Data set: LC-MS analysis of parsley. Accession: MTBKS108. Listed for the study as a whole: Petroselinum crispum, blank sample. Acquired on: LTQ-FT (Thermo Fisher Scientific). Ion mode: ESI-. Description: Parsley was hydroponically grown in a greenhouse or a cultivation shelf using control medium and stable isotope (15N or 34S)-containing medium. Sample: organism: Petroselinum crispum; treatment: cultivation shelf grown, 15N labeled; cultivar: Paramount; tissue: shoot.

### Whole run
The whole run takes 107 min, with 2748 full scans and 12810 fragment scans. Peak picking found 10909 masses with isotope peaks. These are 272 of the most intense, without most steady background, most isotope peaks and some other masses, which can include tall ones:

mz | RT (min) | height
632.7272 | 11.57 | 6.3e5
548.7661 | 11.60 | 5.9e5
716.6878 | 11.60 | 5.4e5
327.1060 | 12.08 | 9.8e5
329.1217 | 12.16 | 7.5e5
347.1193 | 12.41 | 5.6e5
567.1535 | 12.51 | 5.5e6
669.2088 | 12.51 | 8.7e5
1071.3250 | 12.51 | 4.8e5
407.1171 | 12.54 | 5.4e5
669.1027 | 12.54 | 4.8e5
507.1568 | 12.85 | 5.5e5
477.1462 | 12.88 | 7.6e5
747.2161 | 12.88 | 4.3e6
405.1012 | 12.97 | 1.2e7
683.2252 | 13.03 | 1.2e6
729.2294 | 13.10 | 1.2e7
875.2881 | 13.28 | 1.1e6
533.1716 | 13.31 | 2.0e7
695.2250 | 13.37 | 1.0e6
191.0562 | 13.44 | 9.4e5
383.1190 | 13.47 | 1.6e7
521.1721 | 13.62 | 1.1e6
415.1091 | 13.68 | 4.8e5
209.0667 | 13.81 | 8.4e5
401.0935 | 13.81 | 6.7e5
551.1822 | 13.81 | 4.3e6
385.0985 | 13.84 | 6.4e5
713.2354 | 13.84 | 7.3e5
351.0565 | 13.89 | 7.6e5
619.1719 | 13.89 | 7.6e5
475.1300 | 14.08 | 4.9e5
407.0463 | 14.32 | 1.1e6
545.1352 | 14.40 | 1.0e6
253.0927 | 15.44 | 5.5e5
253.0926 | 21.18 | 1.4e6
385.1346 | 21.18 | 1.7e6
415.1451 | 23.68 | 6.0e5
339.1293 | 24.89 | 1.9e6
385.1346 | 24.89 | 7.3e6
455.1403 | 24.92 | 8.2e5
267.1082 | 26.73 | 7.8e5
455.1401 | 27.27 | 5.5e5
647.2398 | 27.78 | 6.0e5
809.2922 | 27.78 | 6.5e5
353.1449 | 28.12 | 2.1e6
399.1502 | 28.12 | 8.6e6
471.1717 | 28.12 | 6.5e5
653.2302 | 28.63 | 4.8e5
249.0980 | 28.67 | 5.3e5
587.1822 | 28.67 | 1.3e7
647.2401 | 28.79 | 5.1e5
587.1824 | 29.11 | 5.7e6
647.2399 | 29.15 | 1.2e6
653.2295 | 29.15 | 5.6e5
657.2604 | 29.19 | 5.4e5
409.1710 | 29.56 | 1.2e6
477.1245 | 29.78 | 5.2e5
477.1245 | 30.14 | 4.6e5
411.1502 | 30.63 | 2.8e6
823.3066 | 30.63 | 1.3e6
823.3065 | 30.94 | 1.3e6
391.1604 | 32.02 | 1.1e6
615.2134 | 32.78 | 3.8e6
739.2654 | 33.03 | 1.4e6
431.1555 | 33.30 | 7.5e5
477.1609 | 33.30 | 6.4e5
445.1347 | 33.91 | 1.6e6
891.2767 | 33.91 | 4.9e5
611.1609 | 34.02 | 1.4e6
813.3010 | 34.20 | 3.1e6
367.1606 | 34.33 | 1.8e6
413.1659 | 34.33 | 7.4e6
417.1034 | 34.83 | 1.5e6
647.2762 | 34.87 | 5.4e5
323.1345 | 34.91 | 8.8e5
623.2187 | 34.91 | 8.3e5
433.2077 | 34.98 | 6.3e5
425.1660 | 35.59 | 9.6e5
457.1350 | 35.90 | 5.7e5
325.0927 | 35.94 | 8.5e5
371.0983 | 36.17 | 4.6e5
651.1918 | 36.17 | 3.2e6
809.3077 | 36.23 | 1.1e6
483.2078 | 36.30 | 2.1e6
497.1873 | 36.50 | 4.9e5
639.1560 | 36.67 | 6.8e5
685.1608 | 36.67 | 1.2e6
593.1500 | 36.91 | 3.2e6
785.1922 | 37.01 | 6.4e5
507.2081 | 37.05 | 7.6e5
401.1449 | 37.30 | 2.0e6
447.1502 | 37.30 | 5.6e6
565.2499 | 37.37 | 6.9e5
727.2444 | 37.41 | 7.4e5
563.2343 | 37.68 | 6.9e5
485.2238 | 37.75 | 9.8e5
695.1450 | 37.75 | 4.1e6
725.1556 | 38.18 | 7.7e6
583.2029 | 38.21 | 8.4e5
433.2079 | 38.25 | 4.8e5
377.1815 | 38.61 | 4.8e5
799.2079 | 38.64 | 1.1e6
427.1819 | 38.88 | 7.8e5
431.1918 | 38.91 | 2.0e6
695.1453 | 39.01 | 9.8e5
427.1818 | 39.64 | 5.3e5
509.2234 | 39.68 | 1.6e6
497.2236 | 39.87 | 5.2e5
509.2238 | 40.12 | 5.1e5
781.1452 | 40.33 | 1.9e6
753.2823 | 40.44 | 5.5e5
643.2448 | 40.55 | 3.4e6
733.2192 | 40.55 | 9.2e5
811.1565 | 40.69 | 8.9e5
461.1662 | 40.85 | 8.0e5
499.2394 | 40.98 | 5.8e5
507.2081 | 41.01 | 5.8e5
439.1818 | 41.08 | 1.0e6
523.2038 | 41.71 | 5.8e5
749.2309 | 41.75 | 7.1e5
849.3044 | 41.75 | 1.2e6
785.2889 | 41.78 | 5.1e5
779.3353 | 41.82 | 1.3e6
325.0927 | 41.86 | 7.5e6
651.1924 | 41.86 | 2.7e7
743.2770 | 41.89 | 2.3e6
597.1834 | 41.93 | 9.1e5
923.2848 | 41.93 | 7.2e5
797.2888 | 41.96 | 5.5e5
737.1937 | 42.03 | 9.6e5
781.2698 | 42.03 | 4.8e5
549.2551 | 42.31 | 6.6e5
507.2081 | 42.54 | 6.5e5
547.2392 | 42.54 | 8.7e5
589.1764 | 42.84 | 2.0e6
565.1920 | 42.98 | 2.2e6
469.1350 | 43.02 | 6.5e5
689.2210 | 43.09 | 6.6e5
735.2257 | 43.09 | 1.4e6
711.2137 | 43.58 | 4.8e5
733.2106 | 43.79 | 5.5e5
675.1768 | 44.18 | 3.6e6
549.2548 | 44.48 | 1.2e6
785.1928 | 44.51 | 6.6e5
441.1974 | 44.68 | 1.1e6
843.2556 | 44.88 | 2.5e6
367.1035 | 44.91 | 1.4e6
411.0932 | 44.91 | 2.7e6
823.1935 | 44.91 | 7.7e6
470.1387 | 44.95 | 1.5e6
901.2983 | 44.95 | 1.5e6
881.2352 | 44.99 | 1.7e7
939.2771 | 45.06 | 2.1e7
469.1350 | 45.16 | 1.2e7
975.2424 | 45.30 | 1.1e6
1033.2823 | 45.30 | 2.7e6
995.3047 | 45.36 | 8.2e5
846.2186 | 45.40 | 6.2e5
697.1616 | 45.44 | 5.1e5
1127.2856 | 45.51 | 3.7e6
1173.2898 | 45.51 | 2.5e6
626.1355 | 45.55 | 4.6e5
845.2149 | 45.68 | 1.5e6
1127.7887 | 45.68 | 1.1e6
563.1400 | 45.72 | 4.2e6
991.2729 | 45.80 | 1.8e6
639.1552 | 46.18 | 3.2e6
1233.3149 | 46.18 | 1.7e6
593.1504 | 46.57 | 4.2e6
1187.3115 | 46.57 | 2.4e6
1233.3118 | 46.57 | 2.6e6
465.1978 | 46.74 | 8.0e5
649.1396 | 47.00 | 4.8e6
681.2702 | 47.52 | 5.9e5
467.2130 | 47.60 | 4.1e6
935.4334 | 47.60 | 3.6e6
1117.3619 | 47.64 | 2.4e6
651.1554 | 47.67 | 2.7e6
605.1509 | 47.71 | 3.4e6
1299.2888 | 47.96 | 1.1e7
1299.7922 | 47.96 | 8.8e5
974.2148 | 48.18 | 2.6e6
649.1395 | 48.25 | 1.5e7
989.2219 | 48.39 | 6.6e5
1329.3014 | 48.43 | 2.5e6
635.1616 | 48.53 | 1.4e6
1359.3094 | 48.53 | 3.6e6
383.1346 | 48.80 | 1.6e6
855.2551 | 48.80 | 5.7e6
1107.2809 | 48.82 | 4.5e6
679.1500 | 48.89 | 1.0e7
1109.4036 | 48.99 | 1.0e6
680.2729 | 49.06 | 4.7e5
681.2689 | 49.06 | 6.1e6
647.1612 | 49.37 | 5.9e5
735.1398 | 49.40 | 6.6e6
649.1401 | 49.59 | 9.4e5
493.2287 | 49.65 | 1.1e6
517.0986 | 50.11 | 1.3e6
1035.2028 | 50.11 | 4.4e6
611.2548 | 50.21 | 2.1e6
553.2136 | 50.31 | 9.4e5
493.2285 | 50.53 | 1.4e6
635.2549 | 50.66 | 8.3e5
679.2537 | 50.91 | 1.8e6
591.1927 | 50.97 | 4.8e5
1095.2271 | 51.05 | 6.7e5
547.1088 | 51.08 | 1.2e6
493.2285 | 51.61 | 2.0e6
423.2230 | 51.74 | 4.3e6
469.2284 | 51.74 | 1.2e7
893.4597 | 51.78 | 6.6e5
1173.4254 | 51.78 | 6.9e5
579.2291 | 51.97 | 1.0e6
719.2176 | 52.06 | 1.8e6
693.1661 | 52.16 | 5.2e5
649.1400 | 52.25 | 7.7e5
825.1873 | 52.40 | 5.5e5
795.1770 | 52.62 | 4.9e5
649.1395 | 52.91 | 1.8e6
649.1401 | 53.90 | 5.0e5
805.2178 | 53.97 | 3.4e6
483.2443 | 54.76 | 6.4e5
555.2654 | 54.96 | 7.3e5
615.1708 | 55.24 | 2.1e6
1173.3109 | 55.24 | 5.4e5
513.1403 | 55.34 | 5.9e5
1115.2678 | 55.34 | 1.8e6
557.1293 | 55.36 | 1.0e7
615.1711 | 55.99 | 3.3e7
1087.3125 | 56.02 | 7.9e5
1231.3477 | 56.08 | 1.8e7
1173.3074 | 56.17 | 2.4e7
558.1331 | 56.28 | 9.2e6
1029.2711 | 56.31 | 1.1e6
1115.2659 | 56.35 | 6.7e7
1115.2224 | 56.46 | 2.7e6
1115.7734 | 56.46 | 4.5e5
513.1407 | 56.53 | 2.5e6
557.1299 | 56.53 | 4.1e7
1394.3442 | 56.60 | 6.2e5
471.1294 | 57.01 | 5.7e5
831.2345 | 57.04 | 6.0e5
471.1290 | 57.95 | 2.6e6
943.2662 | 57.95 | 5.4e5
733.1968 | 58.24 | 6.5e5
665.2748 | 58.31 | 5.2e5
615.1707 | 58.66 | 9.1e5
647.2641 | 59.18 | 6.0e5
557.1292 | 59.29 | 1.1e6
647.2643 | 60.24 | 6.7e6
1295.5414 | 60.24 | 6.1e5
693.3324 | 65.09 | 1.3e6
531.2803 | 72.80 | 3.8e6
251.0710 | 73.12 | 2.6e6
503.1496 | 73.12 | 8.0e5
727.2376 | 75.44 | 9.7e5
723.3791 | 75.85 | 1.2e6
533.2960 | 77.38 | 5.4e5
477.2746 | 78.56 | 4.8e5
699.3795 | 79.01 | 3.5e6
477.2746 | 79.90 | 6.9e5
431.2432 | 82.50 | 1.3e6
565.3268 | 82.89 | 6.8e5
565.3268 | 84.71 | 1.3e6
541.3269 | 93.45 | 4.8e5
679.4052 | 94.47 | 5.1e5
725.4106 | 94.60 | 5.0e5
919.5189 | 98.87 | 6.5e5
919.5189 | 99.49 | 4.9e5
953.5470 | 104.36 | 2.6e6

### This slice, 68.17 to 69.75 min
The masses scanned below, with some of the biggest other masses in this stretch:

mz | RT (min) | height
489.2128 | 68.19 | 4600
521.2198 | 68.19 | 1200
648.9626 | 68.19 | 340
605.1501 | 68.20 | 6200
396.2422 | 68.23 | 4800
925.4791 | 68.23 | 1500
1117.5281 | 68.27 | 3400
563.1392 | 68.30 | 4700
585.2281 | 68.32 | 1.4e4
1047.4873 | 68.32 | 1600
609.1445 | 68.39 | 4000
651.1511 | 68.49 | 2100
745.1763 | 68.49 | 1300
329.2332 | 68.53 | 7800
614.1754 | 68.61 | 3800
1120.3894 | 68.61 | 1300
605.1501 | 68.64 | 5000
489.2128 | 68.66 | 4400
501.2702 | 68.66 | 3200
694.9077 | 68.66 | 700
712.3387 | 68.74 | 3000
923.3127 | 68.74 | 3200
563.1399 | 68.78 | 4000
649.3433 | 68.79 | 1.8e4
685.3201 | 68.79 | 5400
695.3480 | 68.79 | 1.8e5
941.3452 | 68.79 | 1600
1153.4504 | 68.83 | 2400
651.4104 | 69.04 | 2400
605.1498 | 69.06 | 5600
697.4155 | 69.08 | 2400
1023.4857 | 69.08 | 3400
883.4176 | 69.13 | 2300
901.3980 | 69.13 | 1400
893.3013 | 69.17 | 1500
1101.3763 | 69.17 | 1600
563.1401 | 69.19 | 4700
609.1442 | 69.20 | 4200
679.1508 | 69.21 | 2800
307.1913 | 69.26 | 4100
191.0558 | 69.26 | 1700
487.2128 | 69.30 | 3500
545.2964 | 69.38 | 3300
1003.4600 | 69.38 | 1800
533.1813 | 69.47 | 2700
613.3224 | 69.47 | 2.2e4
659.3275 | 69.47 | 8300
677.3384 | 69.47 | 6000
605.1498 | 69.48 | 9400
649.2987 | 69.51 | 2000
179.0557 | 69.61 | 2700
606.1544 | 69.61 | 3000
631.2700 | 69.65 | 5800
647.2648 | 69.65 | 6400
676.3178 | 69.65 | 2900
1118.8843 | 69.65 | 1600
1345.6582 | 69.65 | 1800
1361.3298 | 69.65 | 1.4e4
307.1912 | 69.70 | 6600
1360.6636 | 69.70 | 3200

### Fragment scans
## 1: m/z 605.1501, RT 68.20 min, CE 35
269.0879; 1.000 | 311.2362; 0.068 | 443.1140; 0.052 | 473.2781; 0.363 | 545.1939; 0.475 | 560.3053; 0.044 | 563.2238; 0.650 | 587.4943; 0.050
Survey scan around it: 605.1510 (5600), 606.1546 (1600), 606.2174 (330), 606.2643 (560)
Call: Tentative composition C28H29O15-. A better scan would help confirm this. Much of the strong signal is not assigned to this ion.

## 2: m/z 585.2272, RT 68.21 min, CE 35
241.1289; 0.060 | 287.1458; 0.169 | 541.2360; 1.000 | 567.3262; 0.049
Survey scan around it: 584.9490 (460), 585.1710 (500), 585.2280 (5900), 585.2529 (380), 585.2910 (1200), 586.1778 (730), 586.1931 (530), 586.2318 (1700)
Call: Losses from the precursor: CO2 to 541.2360. Formula candidates: C21H37N4O15-, score 0.16.

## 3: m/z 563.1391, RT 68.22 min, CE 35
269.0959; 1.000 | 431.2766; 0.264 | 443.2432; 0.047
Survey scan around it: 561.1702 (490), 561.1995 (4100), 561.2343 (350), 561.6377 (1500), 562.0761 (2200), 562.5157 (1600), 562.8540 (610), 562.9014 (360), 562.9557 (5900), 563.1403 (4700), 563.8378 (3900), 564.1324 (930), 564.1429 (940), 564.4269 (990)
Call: Ion formula C26H27O14-; adduct and structure open. A better scan would help confirm this. The spectrum may be mixed.

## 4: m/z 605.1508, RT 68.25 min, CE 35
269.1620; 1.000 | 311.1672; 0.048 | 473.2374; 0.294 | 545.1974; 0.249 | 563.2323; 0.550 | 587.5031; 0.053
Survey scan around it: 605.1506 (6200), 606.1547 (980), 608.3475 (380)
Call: Tentative composition C28H29O15-. A better scan would help confirm this. Much of the strong signal is not assigned to this ion.

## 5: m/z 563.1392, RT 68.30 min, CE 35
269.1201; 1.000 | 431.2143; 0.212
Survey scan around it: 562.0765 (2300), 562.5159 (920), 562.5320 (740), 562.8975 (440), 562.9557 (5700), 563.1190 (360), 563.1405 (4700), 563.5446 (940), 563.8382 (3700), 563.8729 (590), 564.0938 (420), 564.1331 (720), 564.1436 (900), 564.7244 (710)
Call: Ion formula C26H27O14-; adduct and structure open. A better scan would help confirm this. The spectrum may be mixed.

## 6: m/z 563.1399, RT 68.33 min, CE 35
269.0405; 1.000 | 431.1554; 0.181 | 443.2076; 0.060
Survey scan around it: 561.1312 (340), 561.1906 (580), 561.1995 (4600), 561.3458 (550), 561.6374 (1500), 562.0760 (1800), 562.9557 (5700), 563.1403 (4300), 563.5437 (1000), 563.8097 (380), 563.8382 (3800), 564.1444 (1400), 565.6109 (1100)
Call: C26H27O14-; most likely C26H28O14 as [M-H]-. No structure assigned. Estimated probability 0.91.

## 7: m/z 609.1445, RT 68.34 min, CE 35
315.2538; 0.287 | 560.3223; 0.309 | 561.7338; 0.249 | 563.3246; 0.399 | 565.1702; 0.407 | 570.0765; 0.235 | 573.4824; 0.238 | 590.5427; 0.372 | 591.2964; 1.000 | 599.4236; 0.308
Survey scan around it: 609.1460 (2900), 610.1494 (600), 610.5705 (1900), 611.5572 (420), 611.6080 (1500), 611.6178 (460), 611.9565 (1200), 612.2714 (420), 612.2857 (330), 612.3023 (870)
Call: Tentative composition C27H29O16-. A better scan would help confirm this. Much of the strong signal is not assigned to this ion.

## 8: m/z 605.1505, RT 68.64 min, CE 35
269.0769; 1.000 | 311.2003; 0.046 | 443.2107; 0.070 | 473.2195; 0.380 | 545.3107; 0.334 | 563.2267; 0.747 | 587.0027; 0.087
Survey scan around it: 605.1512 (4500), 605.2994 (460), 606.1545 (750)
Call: Tentative composition C28H29O15-. A better scan would help confirm this. Much of the strong signal is not assigned to this ion.

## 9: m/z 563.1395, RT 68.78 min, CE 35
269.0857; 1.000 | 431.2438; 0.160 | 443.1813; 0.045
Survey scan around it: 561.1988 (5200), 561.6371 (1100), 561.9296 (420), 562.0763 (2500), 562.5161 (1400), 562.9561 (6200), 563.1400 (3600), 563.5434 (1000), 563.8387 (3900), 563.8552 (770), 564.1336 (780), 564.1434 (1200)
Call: Ion formula C26H27O14-; adduct and structure open. A better scan would help confirm this. The spectrum may be mixed.

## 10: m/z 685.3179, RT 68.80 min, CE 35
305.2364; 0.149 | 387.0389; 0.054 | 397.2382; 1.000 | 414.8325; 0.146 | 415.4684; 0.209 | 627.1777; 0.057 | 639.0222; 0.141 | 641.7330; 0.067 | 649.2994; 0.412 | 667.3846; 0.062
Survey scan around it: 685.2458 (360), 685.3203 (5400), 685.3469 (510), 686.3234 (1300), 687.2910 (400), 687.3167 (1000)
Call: Losses from the precursor: 2 H2O to 649.2994. Formula candidates: C32H49N2O14-, score 0.27.

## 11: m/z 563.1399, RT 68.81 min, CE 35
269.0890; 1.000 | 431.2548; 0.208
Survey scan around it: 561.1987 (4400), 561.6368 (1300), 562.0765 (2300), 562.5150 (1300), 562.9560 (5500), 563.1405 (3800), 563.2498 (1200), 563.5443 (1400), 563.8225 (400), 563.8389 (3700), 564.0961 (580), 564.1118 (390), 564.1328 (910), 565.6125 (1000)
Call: Ion formula C26H27O14-; adduct and structure open. A better scan would help confirm this. Estimated probability 0.96. The spectrum may be mixed.
Peak assignments: 269.0890 = C9H17O9-
Structure candidates for C26H28O14 [M-H]-, most likely first: Apiin, O=c1cc(-c2ccc(O)cc2)oc2cc(OC3OC(CO)C(O)C(O)C3OC3OCC(O)(CO)C3O)cc(O)c12 (0.12) | none of these (0.88)

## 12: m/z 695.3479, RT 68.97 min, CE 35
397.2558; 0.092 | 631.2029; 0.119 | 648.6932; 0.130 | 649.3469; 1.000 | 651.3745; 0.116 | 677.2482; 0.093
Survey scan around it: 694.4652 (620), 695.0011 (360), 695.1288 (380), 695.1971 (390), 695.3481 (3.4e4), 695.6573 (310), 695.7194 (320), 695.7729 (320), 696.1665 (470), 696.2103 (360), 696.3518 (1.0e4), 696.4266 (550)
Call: Formula candidates: C27H60N4O10PS2-, score 0.31.

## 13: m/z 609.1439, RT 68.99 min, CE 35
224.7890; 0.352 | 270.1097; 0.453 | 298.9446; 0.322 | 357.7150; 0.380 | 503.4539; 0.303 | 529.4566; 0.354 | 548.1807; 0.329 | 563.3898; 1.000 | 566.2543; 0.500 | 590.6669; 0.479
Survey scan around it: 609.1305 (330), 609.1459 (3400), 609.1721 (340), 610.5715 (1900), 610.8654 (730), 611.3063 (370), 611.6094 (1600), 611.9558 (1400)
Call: Tentative composition C27H29O16-. Another ion of the same compound would help confirm this. Much of the strong signal is not assigned to this ion.

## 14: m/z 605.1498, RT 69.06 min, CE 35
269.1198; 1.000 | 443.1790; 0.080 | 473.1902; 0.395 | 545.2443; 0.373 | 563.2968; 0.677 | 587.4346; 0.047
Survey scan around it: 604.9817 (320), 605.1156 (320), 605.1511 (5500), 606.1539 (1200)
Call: Tentative composition C28H29O15-. A better scan would help confirm this. Much of the strong signal is not assigned to this ion.

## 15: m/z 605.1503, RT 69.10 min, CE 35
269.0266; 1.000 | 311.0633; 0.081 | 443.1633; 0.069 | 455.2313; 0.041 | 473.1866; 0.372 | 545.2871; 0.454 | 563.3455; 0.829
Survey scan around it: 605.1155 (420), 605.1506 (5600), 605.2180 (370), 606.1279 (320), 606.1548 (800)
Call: Tentative composition C28H29O15-. A better scan would help confirm this. Much of the strong signal is not assigned to this ion.

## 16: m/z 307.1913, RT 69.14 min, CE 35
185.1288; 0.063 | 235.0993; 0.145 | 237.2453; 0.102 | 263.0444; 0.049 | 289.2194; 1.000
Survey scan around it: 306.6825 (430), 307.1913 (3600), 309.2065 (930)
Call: Tentative composition C18H27O4-. Much of the strong signal is not assigned to this ion.

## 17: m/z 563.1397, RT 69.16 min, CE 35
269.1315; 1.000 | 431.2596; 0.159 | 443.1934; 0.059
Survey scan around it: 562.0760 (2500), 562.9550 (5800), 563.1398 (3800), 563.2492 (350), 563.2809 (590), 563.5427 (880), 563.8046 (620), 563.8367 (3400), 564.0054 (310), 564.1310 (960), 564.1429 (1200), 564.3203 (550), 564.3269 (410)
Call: Ion formula C26H27O14-; adduct and structure open. A better scan would help confirm this. The spectrum may be mixed.

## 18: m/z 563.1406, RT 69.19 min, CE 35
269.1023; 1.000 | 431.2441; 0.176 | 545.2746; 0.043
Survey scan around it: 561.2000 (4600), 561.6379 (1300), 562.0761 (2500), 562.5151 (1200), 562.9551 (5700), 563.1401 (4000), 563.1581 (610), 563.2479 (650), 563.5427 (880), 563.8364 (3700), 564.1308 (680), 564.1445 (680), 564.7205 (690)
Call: Ion formula C26H27O14-; adduct and structure open. A better scan would help confirm this. Estimated probability 0.93. The spectrum may be mixed.
Peak assignments: 269.1023 = C13H17O6-
Structure candidates for C26H28O14 [M-H]-, most likely first: Schaftoside, O=c1cc(-c2ccc(O)cc2)oc2c(C3OCC(O)C(O)C3O)c(O)c(C3OC(CO)C(O)C(O)C3O)c(O)c12 (0.21) | Apiin, O=c1cc(-c2ccc(O)cc2)oc2cc(OC3OC(CO)C(O)C(O)C3OC3OCC(O)(CO)C3O)cc(O)c12 (0.05) | none of these (0.74)

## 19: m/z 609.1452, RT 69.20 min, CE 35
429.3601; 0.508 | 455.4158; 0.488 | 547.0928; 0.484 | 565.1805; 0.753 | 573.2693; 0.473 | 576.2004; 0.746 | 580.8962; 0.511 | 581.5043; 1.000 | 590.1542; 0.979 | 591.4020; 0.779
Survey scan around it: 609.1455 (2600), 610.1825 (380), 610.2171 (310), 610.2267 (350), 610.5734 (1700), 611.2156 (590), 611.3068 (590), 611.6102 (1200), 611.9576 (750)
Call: Tentative composition C27H29O16-. Much of the strong signal is not assigned to this ion.

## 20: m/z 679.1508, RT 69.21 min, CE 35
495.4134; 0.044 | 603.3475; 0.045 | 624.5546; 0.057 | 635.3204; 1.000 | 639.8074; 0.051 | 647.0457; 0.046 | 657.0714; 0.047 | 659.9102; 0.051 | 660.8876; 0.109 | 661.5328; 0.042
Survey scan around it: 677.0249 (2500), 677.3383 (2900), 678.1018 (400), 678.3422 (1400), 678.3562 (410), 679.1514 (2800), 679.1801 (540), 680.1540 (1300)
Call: Tentative composition C30H31O18-. Much of the strong signal is not assigned to this ion.

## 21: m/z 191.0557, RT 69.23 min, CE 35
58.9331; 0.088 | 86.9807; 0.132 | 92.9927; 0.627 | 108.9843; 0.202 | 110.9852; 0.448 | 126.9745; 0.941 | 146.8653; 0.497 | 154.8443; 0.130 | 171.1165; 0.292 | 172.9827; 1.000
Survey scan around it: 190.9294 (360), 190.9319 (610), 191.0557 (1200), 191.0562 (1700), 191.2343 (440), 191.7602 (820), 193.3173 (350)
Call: Tentative composition C7H11O6-. A better scan would help confirm this. Much of the strong signal is not assigned to this ion. The spectrum may be mixed.

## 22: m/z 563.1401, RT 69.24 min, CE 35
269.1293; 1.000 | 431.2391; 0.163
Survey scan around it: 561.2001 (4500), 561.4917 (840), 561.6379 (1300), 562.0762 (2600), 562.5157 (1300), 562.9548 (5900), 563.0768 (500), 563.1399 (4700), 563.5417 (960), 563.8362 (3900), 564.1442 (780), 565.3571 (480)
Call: Ion formula C26H27O14-; adduct and structure open. A better scan would help confirm this. Much of the strong signal is not assigned to this ion. The spectrum may be mixed.

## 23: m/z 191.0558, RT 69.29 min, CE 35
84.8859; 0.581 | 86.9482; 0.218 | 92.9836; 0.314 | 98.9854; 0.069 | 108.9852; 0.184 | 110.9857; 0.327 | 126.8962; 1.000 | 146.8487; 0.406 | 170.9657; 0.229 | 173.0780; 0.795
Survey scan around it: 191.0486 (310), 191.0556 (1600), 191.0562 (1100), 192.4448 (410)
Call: Tentative composition C7H11O6-. A better scan would help confirm this. Much of the strong signal is not assigned to this ion.

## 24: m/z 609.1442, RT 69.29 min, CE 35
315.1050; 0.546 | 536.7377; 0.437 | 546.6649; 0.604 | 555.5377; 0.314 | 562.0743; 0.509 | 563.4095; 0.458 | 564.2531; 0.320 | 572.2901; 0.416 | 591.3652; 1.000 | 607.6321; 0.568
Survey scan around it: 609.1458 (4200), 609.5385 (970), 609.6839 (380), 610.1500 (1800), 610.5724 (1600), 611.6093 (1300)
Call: Tentative composition C27H29O16-. A better scan would help confirm this. Much of the strong signal is not assigned to this ion.

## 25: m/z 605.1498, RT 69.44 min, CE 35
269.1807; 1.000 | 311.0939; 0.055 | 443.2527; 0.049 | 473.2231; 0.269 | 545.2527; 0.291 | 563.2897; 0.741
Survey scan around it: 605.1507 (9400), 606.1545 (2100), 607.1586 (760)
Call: Tentative composition C28H29O15-. A better scan would help confirm this. Much of the strong signal is not assigned to this ion.

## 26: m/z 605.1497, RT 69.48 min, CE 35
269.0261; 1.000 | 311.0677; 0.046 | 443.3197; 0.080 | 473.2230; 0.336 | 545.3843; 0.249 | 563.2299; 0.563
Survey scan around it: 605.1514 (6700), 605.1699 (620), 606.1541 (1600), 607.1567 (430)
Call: Tentative composition C28H29O15-. A better scan would help confirm this. Much of the strong signal is not assigned to this ion.

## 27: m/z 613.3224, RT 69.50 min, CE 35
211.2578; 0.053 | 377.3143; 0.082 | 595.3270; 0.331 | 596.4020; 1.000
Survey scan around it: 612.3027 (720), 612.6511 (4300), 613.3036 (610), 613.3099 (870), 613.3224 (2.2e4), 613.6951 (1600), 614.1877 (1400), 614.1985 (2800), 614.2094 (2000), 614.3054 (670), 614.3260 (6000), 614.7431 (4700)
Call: Tentative composition C31H49O12-. A better scan would help confirm this. Much of the strong signal is not assigned to this ion.

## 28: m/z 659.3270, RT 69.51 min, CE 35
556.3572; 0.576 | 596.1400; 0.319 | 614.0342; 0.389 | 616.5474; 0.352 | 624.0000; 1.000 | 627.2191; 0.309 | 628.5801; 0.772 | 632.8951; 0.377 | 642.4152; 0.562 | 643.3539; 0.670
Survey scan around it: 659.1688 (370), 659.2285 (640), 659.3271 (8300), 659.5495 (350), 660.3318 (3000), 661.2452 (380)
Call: Comes out with scan 27, and together they fit one molecule, C31H50O12, as [M-H]- there and [M+HCOO]- here. That would make the ion C32H51O14-.

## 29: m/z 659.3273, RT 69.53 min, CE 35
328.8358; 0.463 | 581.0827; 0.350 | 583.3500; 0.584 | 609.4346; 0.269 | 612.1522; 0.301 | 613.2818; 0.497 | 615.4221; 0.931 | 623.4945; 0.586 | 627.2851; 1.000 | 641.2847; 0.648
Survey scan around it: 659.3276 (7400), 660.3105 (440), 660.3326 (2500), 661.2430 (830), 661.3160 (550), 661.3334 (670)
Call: Appears at about the same time as scan 27, and the two masses fit one molecule, C31H50O12, as [M-H]- there and [M+HCOO]- here. The ion is then C32H51O14-.

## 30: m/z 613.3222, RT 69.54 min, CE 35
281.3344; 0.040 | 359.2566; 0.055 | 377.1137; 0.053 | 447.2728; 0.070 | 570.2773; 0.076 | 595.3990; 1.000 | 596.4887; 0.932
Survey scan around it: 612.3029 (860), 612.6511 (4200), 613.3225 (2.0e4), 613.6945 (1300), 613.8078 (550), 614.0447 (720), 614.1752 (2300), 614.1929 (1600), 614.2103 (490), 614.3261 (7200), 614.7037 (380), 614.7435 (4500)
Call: Tentative composition C31H49O12-. A better scan would help confirm this. Much of the strong signal is not assigned to this ion.

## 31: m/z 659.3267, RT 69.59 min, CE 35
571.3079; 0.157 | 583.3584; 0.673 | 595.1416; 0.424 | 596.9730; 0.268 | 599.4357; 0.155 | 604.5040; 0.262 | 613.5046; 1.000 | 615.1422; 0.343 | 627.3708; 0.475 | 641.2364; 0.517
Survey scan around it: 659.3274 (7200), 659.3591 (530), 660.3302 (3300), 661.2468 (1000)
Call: Appears at about the same time as scan 27, and together they fit one molecule, C31H50O12, as [M-H]- there and [M+HCOO]- here. The ion is then C32H51O14-.

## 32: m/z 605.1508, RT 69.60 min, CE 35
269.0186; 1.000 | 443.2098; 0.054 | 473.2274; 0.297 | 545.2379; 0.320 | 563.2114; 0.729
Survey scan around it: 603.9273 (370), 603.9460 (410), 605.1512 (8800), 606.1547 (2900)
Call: Tentative composition C28H29O15-. A better scan would help confirm this. Much of the strong signal is not assigned to this ion.

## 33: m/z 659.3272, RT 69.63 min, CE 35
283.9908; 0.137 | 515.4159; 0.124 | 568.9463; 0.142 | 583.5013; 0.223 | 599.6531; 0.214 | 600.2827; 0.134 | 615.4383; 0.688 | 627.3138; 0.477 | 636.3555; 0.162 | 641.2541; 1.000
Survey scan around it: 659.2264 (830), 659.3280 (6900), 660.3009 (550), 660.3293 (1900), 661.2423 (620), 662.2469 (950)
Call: Comes out with scan 27, and the two masses fit one molecule, C31H50O12, as [M-H]- there and [M+HCOO]- here. So this ion is probably C32H51O14-.

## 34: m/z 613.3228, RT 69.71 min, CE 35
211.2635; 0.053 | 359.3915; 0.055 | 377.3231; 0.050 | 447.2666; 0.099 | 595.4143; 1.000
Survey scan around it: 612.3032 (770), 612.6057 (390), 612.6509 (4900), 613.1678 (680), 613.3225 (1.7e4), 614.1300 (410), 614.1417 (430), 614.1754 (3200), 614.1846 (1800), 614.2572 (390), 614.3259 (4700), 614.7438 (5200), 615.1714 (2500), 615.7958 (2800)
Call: Tentative composition C31H49O12-. A better scan would help confirm this. Much of the strong signal is not assigned to this ion.

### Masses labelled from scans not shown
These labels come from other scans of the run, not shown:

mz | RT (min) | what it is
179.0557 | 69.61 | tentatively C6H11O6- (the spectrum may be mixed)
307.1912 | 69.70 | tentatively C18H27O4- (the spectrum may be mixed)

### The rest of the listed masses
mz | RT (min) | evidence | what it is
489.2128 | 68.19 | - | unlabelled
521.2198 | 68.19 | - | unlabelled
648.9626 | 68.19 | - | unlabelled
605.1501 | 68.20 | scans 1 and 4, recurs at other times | tentatively C28H29O15- (the spectrum may be mixed) (perhaps background, or a peak's tail)
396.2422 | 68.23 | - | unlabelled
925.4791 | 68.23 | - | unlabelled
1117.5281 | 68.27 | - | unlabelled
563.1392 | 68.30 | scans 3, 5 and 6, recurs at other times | probably C26H28O14 [M-H]- (perhaps background, or a peak's tail)
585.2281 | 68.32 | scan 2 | unlabelled
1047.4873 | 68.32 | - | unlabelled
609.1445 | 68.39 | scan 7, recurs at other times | tentatively C27H29O16- (the spectrum may be mixed) (perhaps background, or a peak's tail)
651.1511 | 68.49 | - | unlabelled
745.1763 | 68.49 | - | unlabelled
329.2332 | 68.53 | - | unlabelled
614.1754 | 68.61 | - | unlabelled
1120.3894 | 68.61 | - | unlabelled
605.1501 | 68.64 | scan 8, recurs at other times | tentatively C28H29O15- (the spectrum may be mixed) (perhaps background, or a peak's tail)
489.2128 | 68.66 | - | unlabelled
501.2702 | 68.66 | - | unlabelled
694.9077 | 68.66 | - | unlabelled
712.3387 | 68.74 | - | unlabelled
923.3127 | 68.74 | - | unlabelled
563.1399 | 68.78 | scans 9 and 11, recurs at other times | probably C26H27O14- (the spectrum may be mixed) (perhaps background, or a peak's tail)
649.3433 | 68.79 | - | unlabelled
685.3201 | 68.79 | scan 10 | unlabelled
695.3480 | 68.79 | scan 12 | unlabelled
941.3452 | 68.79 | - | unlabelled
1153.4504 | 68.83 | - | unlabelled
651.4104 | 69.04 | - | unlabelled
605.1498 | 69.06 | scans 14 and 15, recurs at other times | tentatively C28H29O15- (the spectrum may be mixed) (perhaps background, or a peak's tail)
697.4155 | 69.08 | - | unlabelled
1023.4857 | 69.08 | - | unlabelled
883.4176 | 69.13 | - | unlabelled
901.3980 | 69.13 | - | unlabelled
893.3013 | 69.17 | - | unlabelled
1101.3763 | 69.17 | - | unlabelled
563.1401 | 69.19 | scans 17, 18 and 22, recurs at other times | probably C26H27O14- (the spectrum may be mixed) (perhaps background, or a peak's tail)
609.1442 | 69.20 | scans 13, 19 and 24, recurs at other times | tentatively C27H29O16- (the spectrum may be mixed) (perhaps background, or a peak's tail)
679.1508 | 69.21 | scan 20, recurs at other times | tentatively C30H31O18- (the spectrum may be mixed) (perhaps background, or a peak's tail)
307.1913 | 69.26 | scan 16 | tentatively C18H27O4- (the spectrum may be mixed)
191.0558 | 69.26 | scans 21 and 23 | tentatively C7H11O6- (the spectrum may be mixed)
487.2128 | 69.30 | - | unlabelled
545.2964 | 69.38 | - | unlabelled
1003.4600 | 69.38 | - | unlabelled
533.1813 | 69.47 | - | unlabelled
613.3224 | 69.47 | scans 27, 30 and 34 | tentatively C31H49O12- (the spectrum may be mixed), which with 659.3275 and 649.2987 fits [M-H]- of C31H50O12
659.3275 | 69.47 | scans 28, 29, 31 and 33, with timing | probably [M+HCOO]- of the molecule that gives 613.3224 (tentatively C31H50O12)
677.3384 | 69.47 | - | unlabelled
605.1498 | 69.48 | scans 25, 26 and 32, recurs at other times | tentatively C28H29O15- (the spectrum may be mixed) (perhaps background, or a peak's tail)
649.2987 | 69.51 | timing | probably [M+Cl]- of the molecule that gives 613.3224 (tentatively C31H50O12)
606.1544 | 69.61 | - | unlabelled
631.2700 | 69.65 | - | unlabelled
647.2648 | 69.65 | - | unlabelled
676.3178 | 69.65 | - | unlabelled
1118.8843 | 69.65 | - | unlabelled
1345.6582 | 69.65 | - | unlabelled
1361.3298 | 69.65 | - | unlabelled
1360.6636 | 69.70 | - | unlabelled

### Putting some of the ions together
- At 69.47 min, 3 masses probably come from one molecule, C31H50O12: 613.3224 [M-H]-, 659.3275 [M+HCOO]- and 649.2987 [M+Cl]-.